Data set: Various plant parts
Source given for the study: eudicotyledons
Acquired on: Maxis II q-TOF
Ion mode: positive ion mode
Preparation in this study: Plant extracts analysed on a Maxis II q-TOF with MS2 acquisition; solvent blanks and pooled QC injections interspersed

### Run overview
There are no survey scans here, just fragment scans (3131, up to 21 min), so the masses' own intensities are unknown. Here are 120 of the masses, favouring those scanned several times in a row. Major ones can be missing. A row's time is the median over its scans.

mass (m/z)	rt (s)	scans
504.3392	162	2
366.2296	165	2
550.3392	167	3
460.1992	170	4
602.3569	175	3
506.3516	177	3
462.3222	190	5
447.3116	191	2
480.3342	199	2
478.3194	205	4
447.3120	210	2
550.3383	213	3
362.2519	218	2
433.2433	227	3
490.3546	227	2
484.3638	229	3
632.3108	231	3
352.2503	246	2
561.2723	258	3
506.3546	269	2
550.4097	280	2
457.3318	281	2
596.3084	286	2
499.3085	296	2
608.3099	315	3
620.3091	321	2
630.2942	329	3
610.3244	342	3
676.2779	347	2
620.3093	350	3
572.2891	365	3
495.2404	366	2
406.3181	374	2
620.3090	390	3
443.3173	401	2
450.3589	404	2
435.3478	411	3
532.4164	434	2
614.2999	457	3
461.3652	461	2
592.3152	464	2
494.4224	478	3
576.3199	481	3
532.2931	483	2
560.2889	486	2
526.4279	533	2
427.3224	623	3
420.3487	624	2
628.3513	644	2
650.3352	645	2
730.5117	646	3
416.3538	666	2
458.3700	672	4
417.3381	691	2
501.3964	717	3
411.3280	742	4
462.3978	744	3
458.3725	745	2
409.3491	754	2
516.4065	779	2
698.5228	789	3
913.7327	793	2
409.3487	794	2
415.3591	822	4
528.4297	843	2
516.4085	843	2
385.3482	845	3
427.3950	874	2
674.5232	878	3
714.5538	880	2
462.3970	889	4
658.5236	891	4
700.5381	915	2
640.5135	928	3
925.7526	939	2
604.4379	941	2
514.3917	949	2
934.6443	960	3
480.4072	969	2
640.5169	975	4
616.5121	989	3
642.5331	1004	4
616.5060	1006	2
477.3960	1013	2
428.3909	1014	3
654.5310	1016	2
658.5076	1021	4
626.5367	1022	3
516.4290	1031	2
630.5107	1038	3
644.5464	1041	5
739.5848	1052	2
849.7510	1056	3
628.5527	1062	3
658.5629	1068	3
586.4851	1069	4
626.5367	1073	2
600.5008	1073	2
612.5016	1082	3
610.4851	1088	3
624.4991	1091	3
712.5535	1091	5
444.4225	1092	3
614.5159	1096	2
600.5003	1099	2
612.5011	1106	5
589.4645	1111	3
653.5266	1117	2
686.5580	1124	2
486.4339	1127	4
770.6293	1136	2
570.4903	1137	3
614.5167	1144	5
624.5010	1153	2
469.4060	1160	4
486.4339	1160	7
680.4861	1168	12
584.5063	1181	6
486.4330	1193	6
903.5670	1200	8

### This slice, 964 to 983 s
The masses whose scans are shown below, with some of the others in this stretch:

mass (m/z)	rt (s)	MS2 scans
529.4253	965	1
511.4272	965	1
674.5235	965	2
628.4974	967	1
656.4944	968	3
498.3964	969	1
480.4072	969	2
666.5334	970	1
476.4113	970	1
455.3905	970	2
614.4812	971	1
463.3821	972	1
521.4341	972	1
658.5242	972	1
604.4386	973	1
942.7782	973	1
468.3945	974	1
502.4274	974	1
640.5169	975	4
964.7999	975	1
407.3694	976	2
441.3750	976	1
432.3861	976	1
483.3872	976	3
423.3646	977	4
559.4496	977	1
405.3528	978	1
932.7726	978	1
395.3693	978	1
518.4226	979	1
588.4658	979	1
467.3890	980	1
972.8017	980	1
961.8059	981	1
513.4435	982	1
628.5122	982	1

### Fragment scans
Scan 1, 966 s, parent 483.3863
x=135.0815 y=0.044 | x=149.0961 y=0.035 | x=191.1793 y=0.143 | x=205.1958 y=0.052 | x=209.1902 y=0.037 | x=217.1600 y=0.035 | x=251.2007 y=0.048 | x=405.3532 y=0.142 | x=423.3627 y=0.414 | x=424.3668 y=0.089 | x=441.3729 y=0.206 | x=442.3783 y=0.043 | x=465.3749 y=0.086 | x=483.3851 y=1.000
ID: Likely formula C32H50O3 ([M+H]+, ion C32H51O3+).
Fragment ions:
149.0961: C10H13O+
205.1958: C15H25+
209.1902: C14H25O+
251.2007: C16H27O2+
405.3532: C30H45+ loss of C2H6O3
423.3627: C30H47O+ loss of C2H4O2
441.3729: C30H49O2+ loss of C2H2O
465.3749: C32H49O2+ loss of H2O
483.3851: C32H51O3+ precursor

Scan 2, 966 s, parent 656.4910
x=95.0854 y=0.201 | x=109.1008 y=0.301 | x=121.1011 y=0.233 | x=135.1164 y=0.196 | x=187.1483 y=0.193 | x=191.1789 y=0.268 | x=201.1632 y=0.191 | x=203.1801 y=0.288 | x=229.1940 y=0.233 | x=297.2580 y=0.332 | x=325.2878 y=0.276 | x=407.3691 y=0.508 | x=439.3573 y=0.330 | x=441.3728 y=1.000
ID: Tentative composition C40H66NO6+.
Fragment ions:
95.0854: C7H11+
109.1008: C8H13+
187.1483: C14H19+
201.1632: C15H21+
229.1940: C17H25+
297.2580: C22H33+
325.2878: C24H37+
407.3691: C30H47+
439.3573: C30H47O2+
441.3728: C30H49O2+

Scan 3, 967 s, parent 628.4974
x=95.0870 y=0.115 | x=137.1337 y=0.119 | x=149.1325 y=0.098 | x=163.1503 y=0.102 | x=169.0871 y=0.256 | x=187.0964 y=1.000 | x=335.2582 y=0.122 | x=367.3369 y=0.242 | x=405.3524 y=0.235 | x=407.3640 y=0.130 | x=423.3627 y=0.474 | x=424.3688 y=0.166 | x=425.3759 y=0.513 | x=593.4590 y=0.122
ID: Likely formula C39H62O5 ([M+NH4]+, ion C39H66NO5+). Class: Prenol lipids.
Candidates for C39H62O5 [M+NH4]+, with the chance of each:
0.13 C=C(C)C1CCC2(COC(=O)CC3(CC(=O)O)CCCC3)CCC3(C)C(CCC4C5(C)CCC(O)C(C)(C)C5CCC43C)C12
0.07 CC(C)C1CCC2(C=O)CCC3(C)C(CCC4C5(C)CCC(OC(=O)CC6(CC(=O)O)CCCC6)C(C)(C)C5CCC43C)C12
0.04 C=C(C)C1CCC2(CC=O)CCC3(C)C(CCC4C5(C)CCC(OC(=O)CC(C)(C)CC(=O)OC)C(C)(C)C5CCC43C)C12
0.76 other
Fragment ions:
187.0964: C9H15O4+
335.2582: C21H35O3+
367.3369: C27H43+
405.3524: C30H45+
423.3627: C30H47O+
425.3759: C30H49O+
593.4590: C39H61O4+ loss of H2O + NH3

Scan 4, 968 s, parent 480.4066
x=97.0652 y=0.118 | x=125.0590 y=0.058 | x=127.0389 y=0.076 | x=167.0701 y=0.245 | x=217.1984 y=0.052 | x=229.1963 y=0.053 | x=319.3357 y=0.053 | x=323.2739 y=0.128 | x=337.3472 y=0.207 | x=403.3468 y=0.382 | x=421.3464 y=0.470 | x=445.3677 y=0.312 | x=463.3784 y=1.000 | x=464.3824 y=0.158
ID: Tentative composition C29H54NO4+.
Fragment ions:
97.0652: C6H9O+
125.0590: C7H9O2+
127.0389: C6H7O3+
167.0701: C9H11O3+
229.1963: C17H25+
319.3357: C23H43+
337.3472: C23H45O+
403.3468: C26H45NO2+•
445.3677: C29H49O3+ loss of H2O + NH3
463.3784: C29H51O4+ loss of NH3

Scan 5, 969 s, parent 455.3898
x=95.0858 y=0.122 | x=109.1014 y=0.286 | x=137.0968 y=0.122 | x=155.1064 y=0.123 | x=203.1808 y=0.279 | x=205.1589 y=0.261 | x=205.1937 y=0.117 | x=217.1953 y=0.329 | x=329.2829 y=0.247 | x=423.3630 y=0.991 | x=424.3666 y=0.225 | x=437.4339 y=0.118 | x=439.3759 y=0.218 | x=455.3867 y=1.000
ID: Likely formula C31H50O2 ([M+H]+, ion C31H51O2+). Class: Prenol lipids.
Fragment ions:
95.0858: C7H11+
109.1014: C8H13+
137.0968: C9H13O+
155.1064: C9H15O2+
205.1589: C14H21O+
217.1953: C16H25+
329.2829: C23H37O+
423.3630: C30H47O+ loss of CH4O
455.3867: C31H51O2+ precursor

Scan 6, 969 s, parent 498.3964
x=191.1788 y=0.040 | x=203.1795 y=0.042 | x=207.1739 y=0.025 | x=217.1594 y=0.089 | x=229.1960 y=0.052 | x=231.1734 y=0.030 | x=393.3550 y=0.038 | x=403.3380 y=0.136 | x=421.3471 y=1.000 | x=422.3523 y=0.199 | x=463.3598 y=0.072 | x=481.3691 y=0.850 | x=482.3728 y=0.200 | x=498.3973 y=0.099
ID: Tentative composition C30H53NNaO3+. Another ion of the same compound would help confirm this.

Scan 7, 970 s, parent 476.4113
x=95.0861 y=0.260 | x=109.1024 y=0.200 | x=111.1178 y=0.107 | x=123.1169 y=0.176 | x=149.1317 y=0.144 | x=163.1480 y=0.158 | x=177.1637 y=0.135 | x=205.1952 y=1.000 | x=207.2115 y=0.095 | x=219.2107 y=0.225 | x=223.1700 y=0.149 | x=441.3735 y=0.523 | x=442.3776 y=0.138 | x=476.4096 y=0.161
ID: Likely formula C30H50O3 ([M+NH4]+, ion C30H54NO3+).
Fragment ions:
95.0861: C7H11+
177.1637: C13H21+
205.1952: C15H25+
207.2115: C15H27+
219.2107: C16H27+
223.1700: C14H23O2+
441.3735: C30H49O2+ loss of H2O + NH3
476.4096: C30H54NO3+ precursor

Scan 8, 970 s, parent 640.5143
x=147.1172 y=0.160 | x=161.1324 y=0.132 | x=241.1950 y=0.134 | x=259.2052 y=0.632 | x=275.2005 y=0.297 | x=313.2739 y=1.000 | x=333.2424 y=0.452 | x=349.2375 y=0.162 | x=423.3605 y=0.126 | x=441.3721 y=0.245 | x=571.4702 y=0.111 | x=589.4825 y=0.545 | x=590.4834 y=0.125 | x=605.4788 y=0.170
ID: By mass alone: 147.1172 C11H15+.

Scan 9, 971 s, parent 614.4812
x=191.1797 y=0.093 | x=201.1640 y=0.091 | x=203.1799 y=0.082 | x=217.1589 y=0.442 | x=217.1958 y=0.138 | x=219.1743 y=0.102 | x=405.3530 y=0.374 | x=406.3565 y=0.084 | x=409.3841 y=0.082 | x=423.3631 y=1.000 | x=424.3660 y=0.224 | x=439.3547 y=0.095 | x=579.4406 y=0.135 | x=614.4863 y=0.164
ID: Tentative composition C38H64NO5+.
Fragment ions:
201.1640: C15H21+
217.1589: C15H21O+
217.1958: C16H25+
219.1743: C15H23O+
405.3530: C30H45+
409.3841: C30H49+
423.3631: C30H47O+
439.3547: C30H47O2+
579.4406: C38H59O4+ loss of H2O + NH3

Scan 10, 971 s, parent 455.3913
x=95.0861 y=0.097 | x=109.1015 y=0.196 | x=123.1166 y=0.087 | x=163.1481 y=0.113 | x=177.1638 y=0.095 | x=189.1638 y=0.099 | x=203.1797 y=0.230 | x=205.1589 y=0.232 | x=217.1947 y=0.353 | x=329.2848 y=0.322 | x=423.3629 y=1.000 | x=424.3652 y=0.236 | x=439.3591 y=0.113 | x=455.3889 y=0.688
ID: Composition C31H51O2+; not identified further. Class: Prenol lipids.
Fragment ions:
95.0861: C7H11+
109.1015: C8H13+
177.1638: C13H21+
205.1589: C14H21O+
217.1947: C16H25+
329.2848: C23H37O+
423.3629: C30H47O+ loss of CH4O
439.3591: C30H47O2+ loss of CH4
455.3889: C31H51O2+ precursor

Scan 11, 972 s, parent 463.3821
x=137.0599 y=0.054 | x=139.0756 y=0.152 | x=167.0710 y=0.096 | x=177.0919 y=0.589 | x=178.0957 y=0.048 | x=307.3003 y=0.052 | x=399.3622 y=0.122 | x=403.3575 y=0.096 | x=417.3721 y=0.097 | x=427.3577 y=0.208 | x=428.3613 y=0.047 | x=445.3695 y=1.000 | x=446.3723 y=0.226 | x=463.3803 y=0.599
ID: Composition C29H51O4+; not identified further.
Fragment ions:
137.0599: C8H9O2+
139.0756: C8H11O2+
167.0710: C9H11O3+
177.0919: C11H13O2+
307.3003: C21H39O+
399.3622: C28H47O+ loss of CH2O2 + H2O
403.3575: C27H47O2+ loss of C2H4O2
417.3721: C28H49O2+ loss of CH2O2
427.3577: C29H47O2+ loss of 2 H2O
445.3695: C29H49O3+ loss of H2O
463.3803: C29H51O4+ precursor

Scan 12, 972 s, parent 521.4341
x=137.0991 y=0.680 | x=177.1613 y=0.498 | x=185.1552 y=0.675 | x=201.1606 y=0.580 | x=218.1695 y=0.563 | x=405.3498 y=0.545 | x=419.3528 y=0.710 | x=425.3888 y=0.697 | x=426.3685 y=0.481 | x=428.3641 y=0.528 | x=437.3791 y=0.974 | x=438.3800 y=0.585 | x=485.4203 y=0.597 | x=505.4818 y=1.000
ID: Tentative composition C31H57N2O4+. This scan alone may not settle the call.

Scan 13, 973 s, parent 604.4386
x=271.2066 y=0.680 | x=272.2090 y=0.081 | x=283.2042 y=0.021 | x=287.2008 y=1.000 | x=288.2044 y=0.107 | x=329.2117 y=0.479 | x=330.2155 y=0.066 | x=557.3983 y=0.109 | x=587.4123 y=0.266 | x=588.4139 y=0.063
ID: Formula candidates: C31H62N3O6S+ 0.09.

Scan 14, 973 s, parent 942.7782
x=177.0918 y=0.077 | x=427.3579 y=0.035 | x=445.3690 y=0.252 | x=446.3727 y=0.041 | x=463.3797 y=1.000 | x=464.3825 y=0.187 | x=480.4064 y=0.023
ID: Likely formula C29H50O4 ([2M+NH4]+, ion C58H104NO8+). Another ion of the same compound would help confirm this.
Fragment ions:
177.0918: C11H13O2+
445.3690: C29H49O3+
463.3797: C29H51O4+

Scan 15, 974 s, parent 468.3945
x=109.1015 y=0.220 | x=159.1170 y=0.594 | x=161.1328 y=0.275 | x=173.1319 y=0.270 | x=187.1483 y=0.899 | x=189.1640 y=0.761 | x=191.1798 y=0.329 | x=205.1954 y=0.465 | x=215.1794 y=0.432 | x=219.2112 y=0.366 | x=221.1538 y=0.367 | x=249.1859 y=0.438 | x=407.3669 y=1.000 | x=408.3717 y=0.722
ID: Precursor loses C2H4O2 to 408.3717. By mass alone: 173.1319 C13H17+, 159.1170 C12H15+, 109.1015 C8H13+.

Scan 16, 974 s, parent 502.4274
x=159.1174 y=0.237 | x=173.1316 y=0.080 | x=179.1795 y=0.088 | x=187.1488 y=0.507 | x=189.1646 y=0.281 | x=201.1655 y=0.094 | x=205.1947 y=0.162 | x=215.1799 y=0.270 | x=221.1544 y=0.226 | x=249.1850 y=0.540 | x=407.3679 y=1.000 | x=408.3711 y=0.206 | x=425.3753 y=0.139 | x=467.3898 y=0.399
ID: Tentative composition C32H56NO3+.
Fragment ions:
159.1174: C12H15+
173.1316: C13H17+
179.1795: C13H23+
187.1488: C14H19+
205.1947: C15H25+
215.1799: C16H23+
221.1544: C14H21O2+
249.1850: C16H25O2+
407.3679: C30H47+
425.3753: C30H49O+ loss of C2H7NO2
467.3898: C32H51O2+ loss of H2O + NH3

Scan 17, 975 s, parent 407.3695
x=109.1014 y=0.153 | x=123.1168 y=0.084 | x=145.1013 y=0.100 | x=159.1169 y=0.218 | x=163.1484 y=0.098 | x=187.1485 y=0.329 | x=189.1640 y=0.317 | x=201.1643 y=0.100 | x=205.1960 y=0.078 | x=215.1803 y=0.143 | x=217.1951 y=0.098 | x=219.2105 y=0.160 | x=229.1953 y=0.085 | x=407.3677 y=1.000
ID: Composition C30H47+; not identified further.
Fragment ions:
109.1014: C8H13+
145.1013: C11H13+
159.1169: C12H15+
187.1485: C14H19+
201.1643: C15H21+
205.1960: C15H25+
215.1803: C16H23+
217.1951: C16H25+
219.2105: C16H27+
229.1953: C17H25+
407.3677: C30H47+ precursor

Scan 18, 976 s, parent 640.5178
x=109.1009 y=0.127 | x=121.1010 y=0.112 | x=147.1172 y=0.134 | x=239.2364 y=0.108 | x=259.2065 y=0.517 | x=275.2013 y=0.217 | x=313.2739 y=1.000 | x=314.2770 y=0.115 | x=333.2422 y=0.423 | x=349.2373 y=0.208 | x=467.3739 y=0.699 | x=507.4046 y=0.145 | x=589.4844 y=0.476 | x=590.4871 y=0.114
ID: Tentative composition C37H70NO7+. Another ion of the same compound would help confirm this.
Fragment ions:
109.1009: C8H13+
147.1172: C11H15+
239.2364: C16H31O+
259.2065: C18H27O+
275.2013: C18H27O2+
313.2739: C19H37O3+
333.2422: C21H33O3+
349.2373: C21H33O4+
467.3739: C28H51O5+
507.4046: C31H55O5+

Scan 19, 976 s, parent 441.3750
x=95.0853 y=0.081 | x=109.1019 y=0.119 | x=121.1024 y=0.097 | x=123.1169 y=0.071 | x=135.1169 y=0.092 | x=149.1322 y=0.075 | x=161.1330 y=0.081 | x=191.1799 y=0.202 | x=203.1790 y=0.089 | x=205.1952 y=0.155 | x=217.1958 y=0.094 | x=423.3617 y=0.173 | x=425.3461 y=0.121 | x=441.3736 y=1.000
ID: Composition C30H49O2+; not identified further.
Fragment ions:
95.0853: C7H11+
109.1019: C8H13+
205.1952: C15H25+
217.1958: C16H25+
423.3617: C30H47O+ loss of H2O
441.3736: C30H49O2+ precursor

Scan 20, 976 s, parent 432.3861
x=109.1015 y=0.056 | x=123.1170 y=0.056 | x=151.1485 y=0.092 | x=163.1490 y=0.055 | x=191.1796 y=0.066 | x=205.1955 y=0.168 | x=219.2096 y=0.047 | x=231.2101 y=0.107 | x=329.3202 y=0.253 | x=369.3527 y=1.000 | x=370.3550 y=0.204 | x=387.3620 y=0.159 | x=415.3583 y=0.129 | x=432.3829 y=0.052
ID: Tentative composition C28H50NO2+.
Fragment ions:
109.1015: C8H13+
151.1485: C11H19+
205.1955: C15H25+
219.2096: C16H27+
231.2101: C17H27+
329.3202: C24H41+
369.3527: C27H45+ loss of CH5NO2
387.3620: C27H47O+ loss of CH3NO
415.3583: C28H47O2+ loss of NH3
432.3829: C28H50NO2+ precursor

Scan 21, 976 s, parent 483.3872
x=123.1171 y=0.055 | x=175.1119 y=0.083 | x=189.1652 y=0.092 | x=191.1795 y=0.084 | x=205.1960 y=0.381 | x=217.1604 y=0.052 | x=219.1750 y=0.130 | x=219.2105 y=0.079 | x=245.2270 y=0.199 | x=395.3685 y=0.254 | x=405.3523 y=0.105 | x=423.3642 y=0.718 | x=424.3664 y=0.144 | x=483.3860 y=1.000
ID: Likely formula C32H50O3 ([M+H]+, ion C32H51O3+).
Fragment ions:
175.1119: C12H15O+
205.1960: C15H25+
219.1750: C15H23O+
219.2105: C16H27+
245.2270: C18H29+
395.3685: C29H47+ loss of C3H4O3
405.3523: C30H45+ loss of C2H6O3
423.3642: C30H47O+ loss of C2H4O2
483.3860: C32H51O3+ precursor

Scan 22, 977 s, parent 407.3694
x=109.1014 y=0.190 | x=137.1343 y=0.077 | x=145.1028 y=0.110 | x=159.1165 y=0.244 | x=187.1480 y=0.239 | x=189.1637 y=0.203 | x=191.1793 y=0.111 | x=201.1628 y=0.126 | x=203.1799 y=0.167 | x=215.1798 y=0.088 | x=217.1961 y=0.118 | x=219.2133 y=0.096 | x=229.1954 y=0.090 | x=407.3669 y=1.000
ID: Composition C30H47+; not identified further.
Candidates for C30H50O2 [M+H-2H2O]+, with the chance of each:
0.13 Betulin, C=C(C)C1CCC2(CO)CCC3(C)C(CCC4C5(C)CCC(O)C(C)(C)C5CCC43C)C12
0.87 other
Fragment ions:
109.1014: C8H13+
159.1165: C12H15+
187.1480: C14H19+
201.1628: C15H21+
215.1798: C16H23+
217.1961: C16H25+
229.1954: C17H25+
407.3669: C30H47+ precursor

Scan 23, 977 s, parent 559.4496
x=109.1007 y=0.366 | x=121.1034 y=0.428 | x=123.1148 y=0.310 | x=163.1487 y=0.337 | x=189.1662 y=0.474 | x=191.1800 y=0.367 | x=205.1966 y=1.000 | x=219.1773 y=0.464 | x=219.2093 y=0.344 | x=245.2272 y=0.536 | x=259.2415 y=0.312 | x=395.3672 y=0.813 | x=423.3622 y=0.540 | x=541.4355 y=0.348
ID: Tentative composition C34H59N2O4+.

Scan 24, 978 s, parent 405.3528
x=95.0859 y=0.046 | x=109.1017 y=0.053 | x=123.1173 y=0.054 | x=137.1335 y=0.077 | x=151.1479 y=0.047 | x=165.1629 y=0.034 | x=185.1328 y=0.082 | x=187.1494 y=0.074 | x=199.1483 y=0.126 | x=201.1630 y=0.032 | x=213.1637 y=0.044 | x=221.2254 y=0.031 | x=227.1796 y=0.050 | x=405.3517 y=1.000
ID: Tentative composition C30H45+. May be an in-source fragment.
Fragment ions:
95.0859: C7H11+
109.1017: C8H13+
151.1479: C11H19+
165.1629: C12H21+
185.1328: C14H17+
199.1483: C15H19+
201.1630: C15H21+
213.1637: C16H21+
221.2254: C16H29+
227.1796: C17H23+
405.3517: C30H45+ precursor

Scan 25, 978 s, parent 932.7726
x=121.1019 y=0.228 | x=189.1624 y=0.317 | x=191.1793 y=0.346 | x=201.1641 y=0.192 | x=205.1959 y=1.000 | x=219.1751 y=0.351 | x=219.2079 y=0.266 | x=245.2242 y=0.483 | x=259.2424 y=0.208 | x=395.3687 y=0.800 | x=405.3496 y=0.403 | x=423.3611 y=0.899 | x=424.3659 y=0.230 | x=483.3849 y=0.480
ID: Tentative composition C60H102NO6+.
Fragment ions:
201.1641: C15H21+
205.1959: C15H25+
219.1751: C15H23O+
259.2424: C19H31+
395.3687: C29H47+
405.3496: C30H45+
423.3611: C30H47O+
483.3849: C32H51O3+

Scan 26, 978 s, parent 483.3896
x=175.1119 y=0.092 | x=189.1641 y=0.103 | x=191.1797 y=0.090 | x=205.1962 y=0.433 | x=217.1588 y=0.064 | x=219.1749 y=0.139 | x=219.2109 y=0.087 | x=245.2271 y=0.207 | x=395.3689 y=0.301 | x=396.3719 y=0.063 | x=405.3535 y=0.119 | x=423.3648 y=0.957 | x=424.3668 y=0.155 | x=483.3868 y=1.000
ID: Formula candidates: C29H55O3S+ 0.70. The first would be C29H54O3S as [M+H]+. If C29H55O3S+: fragments: 423.3648 C27H51OS+, 405.3535 C27H49S+, 245.2271 C18H29+, 219.2109 C16H27+, 219.1749 C15H23O+, 217.1588 C15H21O+, 205.1962 C15H25+, 175.1119 C12H15O+. Precursor loses C2H4O2 to 423.3648.

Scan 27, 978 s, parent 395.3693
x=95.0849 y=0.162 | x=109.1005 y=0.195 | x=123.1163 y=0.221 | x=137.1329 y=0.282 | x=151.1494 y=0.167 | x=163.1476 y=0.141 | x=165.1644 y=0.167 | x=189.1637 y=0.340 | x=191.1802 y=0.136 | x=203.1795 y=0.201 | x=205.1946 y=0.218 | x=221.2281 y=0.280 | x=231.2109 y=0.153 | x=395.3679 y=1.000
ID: Composition C29H47+; not identified further.
Fragment ions:
95.0849: C7H11+
109.1005: C8H13+
137.1329: C10H17+
165.1644: C12H21+
205.1946: C15H25+
231.2109: C17H27+
395.3679: C29H47+ precursor

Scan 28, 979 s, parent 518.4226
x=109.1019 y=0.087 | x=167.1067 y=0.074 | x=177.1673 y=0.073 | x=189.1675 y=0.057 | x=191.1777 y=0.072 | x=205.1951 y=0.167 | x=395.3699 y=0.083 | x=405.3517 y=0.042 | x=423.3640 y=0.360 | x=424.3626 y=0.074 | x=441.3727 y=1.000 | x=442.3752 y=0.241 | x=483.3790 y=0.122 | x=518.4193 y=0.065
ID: Likely formula C32H52O4 ([M+NH4]+, ion C32H56NO4+).
Fragment ions:
109.1019: C8H13+
167.1067: C10H15O2+
205.1951: C15H25+
405.3517: C30H45+
423.3640: C30H47O+
441.3727: C30H49O2+ loss of C2H7NO2
518.4193: C32H56NO4+ precursor

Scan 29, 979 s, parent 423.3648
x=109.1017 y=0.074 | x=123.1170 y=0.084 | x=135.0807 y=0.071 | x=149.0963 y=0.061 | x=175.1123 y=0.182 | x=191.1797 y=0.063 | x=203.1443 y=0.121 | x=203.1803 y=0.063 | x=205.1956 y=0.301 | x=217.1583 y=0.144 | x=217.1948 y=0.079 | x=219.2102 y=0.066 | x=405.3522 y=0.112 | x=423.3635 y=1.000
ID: Composition C30H47O+; not identified further.
Fragment ions:
109.1017: C8H13+
135.0807: C9H11O+
149.0963: C10H13O+
175.1123: C12H15O+
203.1443: C14H19O+
205.1956: C15H25+
217.1583: C15H21O+
217.1948: C16H25+
219.2102: C16H27+
405.3522: C30H45+ loss of H2O
423.3635: C30H47O+ precursor

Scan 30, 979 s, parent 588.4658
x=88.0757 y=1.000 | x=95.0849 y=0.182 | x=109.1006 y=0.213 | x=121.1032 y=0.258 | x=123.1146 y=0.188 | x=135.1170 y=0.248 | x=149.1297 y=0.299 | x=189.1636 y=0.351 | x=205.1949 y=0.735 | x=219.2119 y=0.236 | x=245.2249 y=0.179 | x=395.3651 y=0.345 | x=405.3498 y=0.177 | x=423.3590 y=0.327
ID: Composition C36H62NO5+; not identified further.
Fragment ions:
95.0849: C7H11+
109.1006: C8H13+
205.1949: C15H25+
219.2119: C16H27+
245.2249: C18H29+
395.3651: C29H47+

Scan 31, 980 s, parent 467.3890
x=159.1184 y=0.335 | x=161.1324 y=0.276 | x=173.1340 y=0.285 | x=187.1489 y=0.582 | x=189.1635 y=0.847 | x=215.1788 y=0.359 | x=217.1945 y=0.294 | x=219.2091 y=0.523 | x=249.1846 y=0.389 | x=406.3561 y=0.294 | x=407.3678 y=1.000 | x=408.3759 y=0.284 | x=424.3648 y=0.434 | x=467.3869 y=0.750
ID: Composition C32H51O2+; not identified further.
Fragment ions:
187.1489: C14H19+
215.1788: C16H23+
217.1945: C16H25+
249.1846: C16H25O2+
407.3678: C30H47+ loss of C2H4O2
408.3759: C30H48+•
467.3869: C32H51O2+ precursor

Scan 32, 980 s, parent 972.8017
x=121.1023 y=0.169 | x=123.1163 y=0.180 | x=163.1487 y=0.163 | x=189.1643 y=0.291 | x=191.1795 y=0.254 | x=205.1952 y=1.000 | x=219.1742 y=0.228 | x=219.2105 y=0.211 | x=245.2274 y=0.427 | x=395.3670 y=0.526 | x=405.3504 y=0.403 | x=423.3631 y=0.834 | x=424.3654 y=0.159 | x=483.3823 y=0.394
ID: Tentative composition C63H106NO6+.
Fragment ions:
205.1952: C15H25+
219.1742: C15H23O+
219.2105: C16H27+
245.2274: C18H29+
395.3670: C29H47+
405.3504: C30H45+
423.3631: C30H47O+
483.3823: C32H51O3+

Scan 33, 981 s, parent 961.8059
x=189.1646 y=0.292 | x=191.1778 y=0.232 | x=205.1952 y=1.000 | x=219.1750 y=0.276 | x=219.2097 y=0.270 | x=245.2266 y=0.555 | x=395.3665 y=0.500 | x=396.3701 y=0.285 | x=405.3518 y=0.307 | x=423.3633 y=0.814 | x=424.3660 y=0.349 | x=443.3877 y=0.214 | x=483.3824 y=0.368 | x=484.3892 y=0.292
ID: Unknown.

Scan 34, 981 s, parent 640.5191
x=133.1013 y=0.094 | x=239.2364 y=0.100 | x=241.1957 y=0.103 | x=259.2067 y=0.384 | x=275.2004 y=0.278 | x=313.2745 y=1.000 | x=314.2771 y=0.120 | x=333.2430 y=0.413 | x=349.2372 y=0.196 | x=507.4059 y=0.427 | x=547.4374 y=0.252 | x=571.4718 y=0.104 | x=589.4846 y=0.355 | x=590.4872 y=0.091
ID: Formula candidates: C37H70NO7+ 0.56. If C37H70NO7+: fragment formulas: 547.4374 C34H59O5+, 507.4059 C31H55O5+, 349.2372 C21H33O4+, 333.2430 C21H33O3+, 313.2745 C19H37O3+, 275.2004 C18H27O2+, 259.2067 C18H27O+, 241.1957 C18H25+, 239.2364 C16H31O+.

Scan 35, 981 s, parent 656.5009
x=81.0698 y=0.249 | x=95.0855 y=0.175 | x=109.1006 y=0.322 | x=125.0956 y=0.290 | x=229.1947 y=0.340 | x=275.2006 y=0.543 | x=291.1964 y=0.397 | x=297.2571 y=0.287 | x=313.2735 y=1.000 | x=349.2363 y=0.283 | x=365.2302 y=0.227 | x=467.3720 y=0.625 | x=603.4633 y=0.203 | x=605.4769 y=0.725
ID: By mass alone: 109.1006 C8H13+, 95.0855 C7H11+, 81.0698 C6H9+.

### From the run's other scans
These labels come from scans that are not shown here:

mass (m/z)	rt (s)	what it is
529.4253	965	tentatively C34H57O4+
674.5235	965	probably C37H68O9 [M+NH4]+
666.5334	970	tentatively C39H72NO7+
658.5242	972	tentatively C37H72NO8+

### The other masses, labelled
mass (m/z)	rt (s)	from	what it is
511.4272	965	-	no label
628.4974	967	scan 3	probably C39H62O5 [M+NH4]+
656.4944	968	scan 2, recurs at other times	tentatively C40H66NO6+ (perhaps background, or a peak's tail)
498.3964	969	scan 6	tentatively C30H53NNaO3+
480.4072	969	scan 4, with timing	probably [M+NH4]+ of the molecule that gives 942.7782 (C29H50O4)
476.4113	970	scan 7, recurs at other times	probably C30H50O3 [M+NH4]+ (perhaps background, or a peak's tail)
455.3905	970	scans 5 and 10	probably C31H50O2 [M+H]+
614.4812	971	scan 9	tentatively C38H64NO5+
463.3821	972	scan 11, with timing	probably [M+H]+ of the molecule that gives 942.7782 (C29H50O4)
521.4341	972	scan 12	tentatively C31H57N2O4+
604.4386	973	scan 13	no label
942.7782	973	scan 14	probably C29H50O4 [2M+NH4]+
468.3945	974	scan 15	no label
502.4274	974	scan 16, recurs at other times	tentatively C32H56NO3+ (perhaps background, or a peak's tail)
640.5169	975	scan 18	tentatively C37H70NO7+
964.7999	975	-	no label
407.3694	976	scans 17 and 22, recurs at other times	C30H47+ (perhaps background, or a peak's tail)
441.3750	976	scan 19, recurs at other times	C30H49O2+ (perhaps background, or a peak's tail)
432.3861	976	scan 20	tentatively C28H50NO2+
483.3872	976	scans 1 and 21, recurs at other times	probably C32H50O3 [M+H]+ (perhaps background, or a peak's tail)
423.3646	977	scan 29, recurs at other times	C30H47O+ (perhaps background, or a peak's tail)
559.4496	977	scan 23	tentatively C34H59N2O4+
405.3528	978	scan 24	tentatively C30H45+
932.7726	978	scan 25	tentatively C60H102NO6+
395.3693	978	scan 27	C29H47+
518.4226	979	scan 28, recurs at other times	probably C32H52O4 [M+NH4]+ (perhaps background, or a peak's tail)
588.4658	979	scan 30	C36H62NO5+
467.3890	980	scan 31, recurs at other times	C32H51O2+ (perhaps background, or a peak's tail)
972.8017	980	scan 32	tentatively C63H106NO6+
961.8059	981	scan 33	no label
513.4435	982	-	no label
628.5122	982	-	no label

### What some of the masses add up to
- At 973 s, 3 masses probably come from one molecule, C29H50O4: 942.7782 [2M+NH4]+, 463.3821 [M+H]+ and 480.4072 [M+NH4]+.